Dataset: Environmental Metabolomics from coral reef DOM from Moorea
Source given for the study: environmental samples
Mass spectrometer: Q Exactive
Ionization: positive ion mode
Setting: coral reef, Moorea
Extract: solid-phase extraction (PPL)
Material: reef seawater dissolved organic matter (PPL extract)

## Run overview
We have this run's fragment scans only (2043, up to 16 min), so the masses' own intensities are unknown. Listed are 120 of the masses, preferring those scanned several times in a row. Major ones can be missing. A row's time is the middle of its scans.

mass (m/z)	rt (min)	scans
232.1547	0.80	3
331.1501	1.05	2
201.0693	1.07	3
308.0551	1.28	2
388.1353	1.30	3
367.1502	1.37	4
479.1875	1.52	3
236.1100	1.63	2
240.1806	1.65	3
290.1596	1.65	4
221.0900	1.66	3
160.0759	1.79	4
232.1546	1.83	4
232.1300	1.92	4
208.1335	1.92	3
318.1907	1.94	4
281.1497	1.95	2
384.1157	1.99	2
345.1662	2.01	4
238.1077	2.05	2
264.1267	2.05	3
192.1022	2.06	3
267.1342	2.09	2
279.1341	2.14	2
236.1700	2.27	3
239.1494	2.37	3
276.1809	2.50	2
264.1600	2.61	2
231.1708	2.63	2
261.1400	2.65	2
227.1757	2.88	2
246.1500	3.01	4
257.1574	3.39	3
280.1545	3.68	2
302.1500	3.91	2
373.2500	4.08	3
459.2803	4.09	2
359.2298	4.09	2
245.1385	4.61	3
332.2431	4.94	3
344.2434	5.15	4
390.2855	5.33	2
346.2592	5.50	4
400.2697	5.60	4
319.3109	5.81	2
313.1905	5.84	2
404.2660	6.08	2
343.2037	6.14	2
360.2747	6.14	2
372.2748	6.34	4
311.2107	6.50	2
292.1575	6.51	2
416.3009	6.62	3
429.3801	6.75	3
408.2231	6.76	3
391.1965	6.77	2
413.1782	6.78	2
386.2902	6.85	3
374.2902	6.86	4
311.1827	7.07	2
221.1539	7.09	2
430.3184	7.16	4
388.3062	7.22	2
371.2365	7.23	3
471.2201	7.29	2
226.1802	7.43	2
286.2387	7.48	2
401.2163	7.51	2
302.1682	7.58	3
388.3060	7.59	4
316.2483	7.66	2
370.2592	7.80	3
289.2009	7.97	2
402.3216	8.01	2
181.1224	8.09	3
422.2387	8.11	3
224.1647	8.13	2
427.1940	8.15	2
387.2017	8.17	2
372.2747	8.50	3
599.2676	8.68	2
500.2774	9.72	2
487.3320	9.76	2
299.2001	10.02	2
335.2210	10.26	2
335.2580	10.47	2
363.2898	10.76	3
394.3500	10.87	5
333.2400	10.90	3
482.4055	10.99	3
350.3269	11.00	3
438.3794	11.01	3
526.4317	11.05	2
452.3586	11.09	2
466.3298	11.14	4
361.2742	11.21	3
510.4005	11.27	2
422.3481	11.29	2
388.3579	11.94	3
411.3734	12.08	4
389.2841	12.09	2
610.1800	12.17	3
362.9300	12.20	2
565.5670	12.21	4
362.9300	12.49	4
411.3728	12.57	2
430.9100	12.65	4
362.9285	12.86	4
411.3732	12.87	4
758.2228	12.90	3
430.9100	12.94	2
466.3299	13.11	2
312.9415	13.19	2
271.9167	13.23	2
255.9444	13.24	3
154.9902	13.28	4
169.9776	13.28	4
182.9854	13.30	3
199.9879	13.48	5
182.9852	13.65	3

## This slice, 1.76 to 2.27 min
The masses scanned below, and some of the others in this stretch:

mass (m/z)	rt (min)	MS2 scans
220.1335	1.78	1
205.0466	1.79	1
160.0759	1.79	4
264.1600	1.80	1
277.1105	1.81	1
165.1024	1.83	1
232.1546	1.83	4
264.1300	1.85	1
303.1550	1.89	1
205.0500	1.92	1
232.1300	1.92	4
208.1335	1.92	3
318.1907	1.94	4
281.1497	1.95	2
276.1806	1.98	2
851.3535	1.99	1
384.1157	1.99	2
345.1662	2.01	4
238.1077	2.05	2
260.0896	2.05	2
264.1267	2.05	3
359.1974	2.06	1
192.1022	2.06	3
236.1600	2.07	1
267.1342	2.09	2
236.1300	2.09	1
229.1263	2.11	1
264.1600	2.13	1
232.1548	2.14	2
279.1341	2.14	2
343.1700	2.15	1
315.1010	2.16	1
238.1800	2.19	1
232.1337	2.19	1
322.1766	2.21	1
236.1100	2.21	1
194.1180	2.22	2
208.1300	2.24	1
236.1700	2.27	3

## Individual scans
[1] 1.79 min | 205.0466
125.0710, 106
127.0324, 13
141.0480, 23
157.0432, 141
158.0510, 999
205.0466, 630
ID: Tentative formulas, best first: C7H13N2OS2+, score 0.75. Under C7H13N2OS2+: assigned product ions: 157.0432 C6H9N2OS+, 125.0710 C6H9N2O+. Neutral losses: CH4S to 157.0432.

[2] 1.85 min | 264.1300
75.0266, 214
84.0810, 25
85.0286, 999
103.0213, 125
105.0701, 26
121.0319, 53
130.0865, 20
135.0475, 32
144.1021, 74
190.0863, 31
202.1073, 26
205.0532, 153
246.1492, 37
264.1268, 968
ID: No confident match or formula.

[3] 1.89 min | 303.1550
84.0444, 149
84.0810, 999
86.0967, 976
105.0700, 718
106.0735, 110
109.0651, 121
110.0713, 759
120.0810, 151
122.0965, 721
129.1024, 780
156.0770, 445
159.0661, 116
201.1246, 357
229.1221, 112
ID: Tentative formulas, best first: C13H23N2O6+, score 0.17. Fragments with one fitting formula: 156.0770 C6H10N3O2+, 129.1024 C6H13N2O+, 122.0965 C8H12N+, 120.0810 C8H10N+, 110.0713 C5H8N3+, 109.0651 C7H9O+, 105.0700 C8H9+, 86.0967 C5H12N+, 84.0810 C5H10N+, 84.0444 C4H6NO+. Often a marker: 120.0810 (phenylalanine immonium), 110.0713 (histidine immonium), 86.0967 (leucine or isoleucine immonium); isomers are possible.

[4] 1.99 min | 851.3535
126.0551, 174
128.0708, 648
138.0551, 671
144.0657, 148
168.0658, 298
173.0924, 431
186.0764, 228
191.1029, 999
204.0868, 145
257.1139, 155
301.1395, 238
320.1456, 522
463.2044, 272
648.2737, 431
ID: Likely formula C34H54N6O19 ([M+H]+, ion C34H55N6O19+). Class: Carboxylic acids and derivatives.
Chance of each structure for C34H54N6O19 [M+H]+:
  (NAG)(anNAM)-Aem, CC(=O)NC1C(OC2C3COC(O3)C(NC(C)=O)C2OC(C)C(=O)NC(C)C(=O)NC(CCC(=O)NC(CCCC(N)C(=O)O)C(=O)O)C(=O)O)OC(CO)C(O)C1O 6%
  CC(=O)NC1C(OC2C3COC(O3)C(NC(C)=O)C2OC(C)C(=O)NC(C)C(=O)NC(CCC(=O)O)C(=O)NC(CCCC(N)C(=O)O)C(=O)O)OC(CO)C(O)C1O 5%
  none of these 89%
Assigned peaks:
  126.0551: C6H8NO2+
  128.0708: C6H10NO2+
  138.0551: C7H8NO2+
  144.0657: C6H10NO3+
  168.0658: C8H10NO3+
  173.0924: C7H13N2O3+
  186.0764: C8H12NO4+
  191.1029: C7H15N2O4+
  204.0868: C8H14NO5+
  301.1395: C13H21N2O6+
  320.1456: C12H22N3O7+
  648.2737: C26H42N5O14+

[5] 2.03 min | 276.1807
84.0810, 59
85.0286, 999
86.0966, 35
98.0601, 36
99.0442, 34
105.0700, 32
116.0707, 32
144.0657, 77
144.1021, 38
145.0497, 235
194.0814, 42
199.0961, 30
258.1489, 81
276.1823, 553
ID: CAR 6:0;O, C13H25NO5, [M+H]+; acylcarnitine by its class-specific fragments.
Assigned peaks:
  84.0810: C5H10N+
  85.0286: C4H5O2+
  144.0657: C6H10NO3+
  145.0497: C6H9O4+
  276.1823: C13H26NO5+ (precursor)

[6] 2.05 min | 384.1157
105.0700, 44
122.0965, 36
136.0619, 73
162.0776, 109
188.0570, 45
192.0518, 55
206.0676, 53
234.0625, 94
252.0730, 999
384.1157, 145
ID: C14H17N5O8, seen as [M+H]+. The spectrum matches S-N6-succinyladenosine, n1(C2OC(CO)C(O)C2O)cnc2c(NC(CC(=O)O)C(=O)O)ncnc21 (MSI level 2). Class: Nucleosides, nucleotides, and analogues > Purine nucleosides.
Assigned peaks:
  136.0619: C5H6N5+ protonated adenine
  162.0776: C7H8N5+
  188.0570: C8H6N5O+
  192.0518: C7H6N5O2+
  206.0676: C8H8N5O2+
  234.0625: C9H8N5O3+
  252.0730: C9H10N5O4+ from *n1cnc2c(NC(CC(=O)O)C(=O)O)ncnc21
  384.1157: C14H18N5O8+ (precursor)

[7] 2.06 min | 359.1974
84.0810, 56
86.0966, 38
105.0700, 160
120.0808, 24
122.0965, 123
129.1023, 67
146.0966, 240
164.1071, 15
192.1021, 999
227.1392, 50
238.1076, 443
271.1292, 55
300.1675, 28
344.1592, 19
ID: Tentative composition C20H27N2O4+.
Chance of each structure for C20H26N2O4 [M+H]+:
  CC(NCCc1ccc(N(C)CC(=O)O)cc1)C(O)c1ccc(O)cc1 13%
  none of these 87%
Assigned peaks:
  84.0810: C5H10N+
  105.0700: C8H9+
  122.0965: C8H12N+
  129.1023: C6H13N2O+
  146.0966: C10H12N+
  192.1021: C11H14NO2+
  227.1392: C11H19N2O3+
  238.1076: C12H16NO4+

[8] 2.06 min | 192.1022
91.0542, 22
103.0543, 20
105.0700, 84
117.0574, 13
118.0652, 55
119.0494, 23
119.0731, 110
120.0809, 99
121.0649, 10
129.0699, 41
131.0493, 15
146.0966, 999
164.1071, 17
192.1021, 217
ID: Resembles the [M+H]+ spectrum of 2-Hydroxy-N-phenylpropanamide (CC(O)C(=O)Nc1ccccc1, m/z 166.0863); the precursor differs by +C2H2. So [M+H]+ of C11H13NO2. Probably C2H2 more (two carbons and a double bond); the site is not known. The link is tentative.
Assigned peaks:
  91.0542: C7H7+
  103.0543: C8H7+ loss of C3H7NO2
  105.0700: C8H9+ loss of C3H5NO2
  118.0652: C8H8N+ loss of C3H6O2
  119.0731: C8H9N+•
  120.0809: C8H10N+ loss of C3H4O2
  129.0699: C10H9+ loss of CH5NO2
  146.0966: C10H12N+ loss of CH2O2
  192.1021: C11H14NO2+ (precursor)

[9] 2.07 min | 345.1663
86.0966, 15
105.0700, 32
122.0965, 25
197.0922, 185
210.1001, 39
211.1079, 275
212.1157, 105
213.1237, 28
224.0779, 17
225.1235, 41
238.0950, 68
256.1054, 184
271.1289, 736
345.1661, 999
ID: Likely formula C15H24N2O7 ([M+H]+, ion C15H25N2O7+). Class: Carboxylic acids and derivatives.
Assigned peaks:
  105.0700: C8H9+
  197.0922: C9H13N2O3+
  211.1079: C10H15N2O3+
  212.1157: C10H16N2O3+•
  225.1235: C11H17N2O3+
  256.1054: C11H16N2O5+•
  271.1289: C12H19N2O5+ loss of C3H6O2
  345.1661: C15H25N2O7+ (precursor)

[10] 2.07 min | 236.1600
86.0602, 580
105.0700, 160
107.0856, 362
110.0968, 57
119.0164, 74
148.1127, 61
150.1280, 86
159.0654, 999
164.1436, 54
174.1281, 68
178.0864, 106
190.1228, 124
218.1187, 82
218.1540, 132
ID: Fragments with one fitting formula: 86.0602 C4H8NO+.

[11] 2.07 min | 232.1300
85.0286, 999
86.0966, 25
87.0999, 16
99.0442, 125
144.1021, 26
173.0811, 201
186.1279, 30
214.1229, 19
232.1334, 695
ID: Fragments with one fitting formula: 99.0442 C5H7O2+, 85.0286 C4H5O2+.

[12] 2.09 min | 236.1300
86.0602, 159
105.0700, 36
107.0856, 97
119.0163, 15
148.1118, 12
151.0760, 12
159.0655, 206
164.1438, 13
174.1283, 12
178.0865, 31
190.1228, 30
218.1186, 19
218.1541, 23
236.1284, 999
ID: Likely formula C13H17NO3 ([M+H]+, ion C13H18NO3+).
Assigned peaks:
  86.0602: C4H8NO+
  105.0700: C8H9+
  107.0856: C8H11+
  148.1118: C10H14N+ loss of C3H4O3
  151.0760: C9H11O2+ loss of C4H7NO
  164.1438: C11H18N+ loss of C2O3
  174.1283: C12H16N+ loss of CH2O3
  178.0865: C10H12NO2+ loss of C3H6O
  190.1228: C12H16NO+ loss of CH2O2
  218.1186: C13H16NO2+ loss of H2O
  236.1284: C13H18NO3+ (precursor)

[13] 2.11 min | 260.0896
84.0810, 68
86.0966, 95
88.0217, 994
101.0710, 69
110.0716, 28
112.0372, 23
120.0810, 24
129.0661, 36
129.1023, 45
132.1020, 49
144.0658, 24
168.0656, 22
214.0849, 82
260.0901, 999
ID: Composition C12H15NNaO4+; not identified further. Another ion of the same compound would help confirm this.

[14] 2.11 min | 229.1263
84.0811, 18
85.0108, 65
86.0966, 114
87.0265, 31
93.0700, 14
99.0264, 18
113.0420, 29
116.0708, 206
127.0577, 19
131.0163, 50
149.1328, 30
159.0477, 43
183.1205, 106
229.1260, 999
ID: Neutral losses: CH2O2 to 183.1205. Fragments with one fitting formula: 149.1328 C11H17+, 116.0708 C5H10NO2+, 93.0700 C7H9+.

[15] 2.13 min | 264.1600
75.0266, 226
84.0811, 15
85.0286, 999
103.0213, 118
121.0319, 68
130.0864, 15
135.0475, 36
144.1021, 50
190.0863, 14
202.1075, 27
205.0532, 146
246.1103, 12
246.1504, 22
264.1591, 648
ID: Tentative composition C15H22NO3+. This scan alone may not settle the call.
Assigned peaks:
  85.0286: C4H5O2+
  144.1021: C7H14NO2+
  264.1591: C15H22NO3+ (precursor)

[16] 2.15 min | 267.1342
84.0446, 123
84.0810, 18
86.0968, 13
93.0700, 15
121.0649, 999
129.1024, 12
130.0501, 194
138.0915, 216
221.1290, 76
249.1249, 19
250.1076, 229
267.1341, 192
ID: Likely gamma-glutamyltyramine, NC(CCC(=O)NCCc1ccc(O)cc1)C(=O)O (C13H18N2O4, [M+H]+). Class: Carboxylic acids and derivatives.
Chance of each structure for C13H18N2O4 [M+H]+:
  gamma-glutamyltyramine, NC(CCC(=O)NCCc1ccc(O)cc1)C(=O)O 72%
  NC(=O)CCC(NCCc1ccc(O)cc1)C(=O)O 3%
  none of these 25%
Assigned peaks:
  84.0446: C4H6NO+
  121.0649: C8H9O+ from *CCc1ccc(O)cc1
  130.0501: C5H8NO3+ from *C(=O)CCC(N)C(=O)O
  138.0915: C8H12NO+ from *NCCc1ccc(O)cc1
  221.1290: C12H17N2O2+ loss of CH2O2
  250.1076: C13H16NO4+ loss of NH3
  267.1341: C13H19N2O4+ (precursor)

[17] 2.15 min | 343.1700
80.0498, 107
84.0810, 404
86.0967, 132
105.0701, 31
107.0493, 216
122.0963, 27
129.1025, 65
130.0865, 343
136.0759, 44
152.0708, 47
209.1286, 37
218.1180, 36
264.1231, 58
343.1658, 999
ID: Fragments with one fitting formula: 152.0708 C8H10NO2+, 136.0759 C8H10NO+, 130.0865 C6H12NO2+, 129.1025 C6H13N2O+, 122.0963 C8H12N+, 107.0493 C7H7O+, 105.0701 C8H9+, 86.0967 C5H12N+, 84.0810 C5H10N+, 80.0498 C5H6N+. Often a marker: 86.0967 (leucine or isoleucine immonium), 84.0810 (lysine or pipecolate immonium); isomers are possible.

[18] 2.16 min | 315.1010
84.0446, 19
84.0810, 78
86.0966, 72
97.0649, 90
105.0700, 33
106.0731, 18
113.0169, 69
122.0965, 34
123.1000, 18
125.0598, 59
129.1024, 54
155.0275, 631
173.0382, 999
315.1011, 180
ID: Tentative composition C13H19N2O5S+.
Assigned peaks:
  84.0810: C5H10N+
  86.0966: C5H12N+
  97.0649: C6H9O+
  113.0169: C4H5N2S+
  125.0598: C7H9O2+
  129.1024: C6H13N2O+
  155.0275: C6H7N2OS+
  173.0382: C6H9N2O2S+
  315.1011: C13H19N2O5S+ (precursor)

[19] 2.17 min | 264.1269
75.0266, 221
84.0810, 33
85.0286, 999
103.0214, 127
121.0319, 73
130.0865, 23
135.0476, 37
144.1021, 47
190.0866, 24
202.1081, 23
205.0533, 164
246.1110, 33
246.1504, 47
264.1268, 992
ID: Composition C11H22NO4S+; not identified further. Class: Fatty Acyls.
Assigned peaks:
  75.0266: C3H7S+
  85.0286: C4H5O2+
  103.0214: C4H7OS+
  121.0319: C4H9O2S+
  144.1021: C7H14NO2+
  205.0533: C8H13O4S+ loss of C3H9N
  264.1268: C11H22NO4S+ (precursor)

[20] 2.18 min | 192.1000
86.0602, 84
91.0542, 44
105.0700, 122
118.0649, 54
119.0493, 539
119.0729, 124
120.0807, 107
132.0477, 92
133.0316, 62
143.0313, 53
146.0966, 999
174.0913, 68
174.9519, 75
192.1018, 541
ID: Composition C11H14NO2+; not identified further.
Assigned peaks:
  86.0602: C4H8NO+
  91.0542: C7H7+
  105.0700: C8H9+ loss of C3H5NO2
  118.0649: C8H8N+ loss of C3H6O2
  119.0493: C8H7O+ loss of C3H7NO
  119.0729: C8H9N+•
  120.0807: C8H10N+ loss of C3H4O2
  146.0966: C10H12N+ loss of CH2O2
  174.0913: C11H12NO+ loss of H2O
  192.1018: C11H14NO2+ (precursor)

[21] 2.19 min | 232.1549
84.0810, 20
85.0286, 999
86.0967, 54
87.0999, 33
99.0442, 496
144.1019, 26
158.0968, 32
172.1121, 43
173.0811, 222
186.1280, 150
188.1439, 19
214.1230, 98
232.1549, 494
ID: Level 3: CAR 4:0 | C11H21NO4 | [M+H]+.
Assigned peaks:
  85.0286: C4H5O2+
  86.0967: C5H12N+
  99.0442: C5H7O2+
  173.0811: C8H13O4+ loss of C3H9N
  232.1549: C11H22NO4+ (precursor)

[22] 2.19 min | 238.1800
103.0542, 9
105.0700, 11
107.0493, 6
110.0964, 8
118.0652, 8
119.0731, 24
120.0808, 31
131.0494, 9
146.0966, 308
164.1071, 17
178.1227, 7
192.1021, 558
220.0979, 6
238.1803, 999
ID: Fragments with one fitting formula: 120.0808 C8H10N+.

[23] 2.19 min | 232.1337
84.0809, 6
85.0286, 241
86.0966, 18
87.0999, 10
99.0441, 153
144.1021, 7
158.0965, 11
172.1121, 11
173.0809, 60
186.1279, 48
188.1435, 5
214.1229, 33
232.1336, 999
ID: Composition C14H18NO2+; not identified further.
Assigned peaks:
  85.0286: C4H5O2+
  86.0966: C5H12N+
  99.0441: C5H7O2+
  158.0965: C11H12N+ loss of C3H6O2
  172.1121: C12H14N+ loss of C2H4O2
  186.1279: C13H16N+ loss of CH2O2
  214.1229: C14H16NO+ loss of H2O
  232.1336: C14H18NO2+ (precursor)

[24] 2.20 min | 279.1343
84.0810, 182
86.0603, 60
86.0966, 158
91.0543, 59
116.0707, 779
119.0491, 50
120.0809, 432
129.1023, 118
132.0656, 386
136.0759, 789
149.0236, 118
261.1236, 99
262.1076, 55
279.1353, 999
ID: Formula C14H18N2O4, ion [M+H]+. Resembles tyrosyl-proline (NC(Cc1ccc(O)cc1)C(=O)N1CCCC1C(=O)O) but not peak for peak; possibly an isomer. (Organic acids and derivatives > Carboxylic acids and derivatives).
Assigned peaks:
  84.0810: C5H10N+
  86.0966: C5H12N+
  91.0543: C7H7+
  116.0707: C5H10NO2+
  119.0491: C8H7O+
  120.0809: C8H10N+
  132.0656: C5H10NO3+
  136.0759: C8H10NO+
  262.1076: C14H16NO4+ loss of NH3
  279.1353: C14H19N2O4+ (precursor)

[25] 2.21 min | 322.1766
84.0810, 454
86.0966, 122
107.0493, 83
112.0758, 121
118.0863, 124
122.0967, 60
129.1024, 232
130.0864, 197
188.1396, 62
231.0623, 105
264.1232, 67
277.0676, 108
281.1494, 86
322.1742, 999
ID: Tentative formulas, best first: C16H24N3O4+, score 0.87. If right, neutral C16H23N3O4, [M+H]+. Under C16H24N3O4+: assigned product ions: 281.1494 C14H21N2O4+, 264.1232 C14H18NO4+, 188.1396 C8H18N3O2+, 130.0864 C6H12NO2+, 129.1024 C6H13N2O+, 122.0967 C8H12N+, 118.0863 C5H12NO2+, 112.0758 C6H10NO+, 107.0493 C7H7O+, 86.0966 C5H12N+, 84.0810 C5H10N+.

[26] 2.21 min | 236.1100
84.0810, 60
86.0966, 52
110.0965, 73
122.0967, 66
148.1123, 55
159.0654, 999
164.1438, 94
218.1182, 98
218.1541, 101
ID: Fragments with one fitting formula: 164.1438 C11H18N+, 148.1123 C10H14N+, 122.0967 C8H12N+, 110.0965 C7H12N+, 86.0966 C5H12N+, 84.0810 C5H10N+.

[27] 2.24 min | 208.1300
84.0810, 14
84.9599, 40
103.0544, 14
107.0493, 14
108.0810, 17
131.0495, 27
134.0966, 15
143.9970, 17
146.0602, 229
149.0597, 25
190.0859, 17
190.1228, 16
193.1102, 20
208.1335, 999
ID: Fragments with one fitting formula: 84.0810 C5H10N+.

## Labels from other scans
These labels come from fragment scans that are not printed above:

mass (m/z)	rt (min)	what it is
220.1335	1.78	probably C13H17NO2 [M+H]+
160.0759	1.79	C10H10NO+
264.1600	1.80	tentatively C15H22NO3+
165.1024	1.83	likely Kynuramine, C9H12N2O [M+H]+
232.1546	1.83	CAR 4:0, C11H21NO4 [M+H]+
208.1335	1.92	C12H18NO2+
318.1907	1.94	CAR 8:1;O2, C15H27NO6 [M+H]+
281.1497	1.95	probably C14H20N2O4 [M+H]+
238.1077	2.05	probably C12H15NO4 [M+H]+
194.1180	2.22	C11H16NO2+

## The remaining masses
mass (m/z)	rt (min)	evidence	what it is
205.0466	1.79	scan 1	unlabelled
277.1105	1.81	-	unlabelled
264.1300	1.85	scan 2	unlabelled
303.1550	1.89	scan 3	unlabelled
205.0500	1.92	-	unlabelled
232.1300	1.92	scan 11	unlabelled
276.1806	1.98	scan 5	CAR 6:0;O, C13H25NO5 [M+H]+
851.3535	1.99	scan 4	probably C34H54N6O19 [M+H]+
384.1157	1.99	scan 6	putatively S-N6-succinyladenosine, C14H17N5O8 [M+H]+
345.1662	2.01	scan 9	probably C15H24N2O7 [M+H]+
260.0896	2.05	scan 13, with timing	probably [M+Na]+ of the molecule that gives 238.1077 (C12H15NO4)
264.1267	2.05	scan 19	C11H22NO4S+
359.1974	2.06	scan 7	tentatively C20H27N2O4+
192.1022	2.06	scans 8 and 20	probably C11H13NO2 [M+H]+
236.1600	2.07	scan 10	unlabelled
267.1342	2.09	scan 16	likely gamma-glutamyltyramine, C13H18N2O4 [M+H]+
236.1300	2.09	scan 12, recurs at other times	probably C13H17NO3 [M+H]+ (perhaps background, or a peak's tail)
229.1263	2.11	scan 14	unlabelled
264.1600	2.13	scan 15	tentatively C15H22NO3+
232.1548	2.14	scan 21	CAR 4:0, C11H21NO4 [M+H]+
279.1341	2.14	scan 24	tentatively tyrosyl-proline or an isomer, C14H18N2O4 [M+H]+
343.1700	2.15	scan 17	unlabelled
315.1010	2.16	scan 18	tentatively C13H19N2O5S+
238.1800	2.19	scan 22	unlabelled
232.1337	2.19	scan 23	C14H18NO2+
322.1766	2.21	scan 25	unlabelled
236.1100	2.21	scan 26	unlabelled
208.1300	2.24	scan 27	unlabelled
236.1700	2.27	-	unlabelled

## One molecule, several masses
- At 2.05 min, 2 masses probably come from one molecule, C12H15NO4: 238.1077 [M+H]+ and 260.0896 [M+Na]+.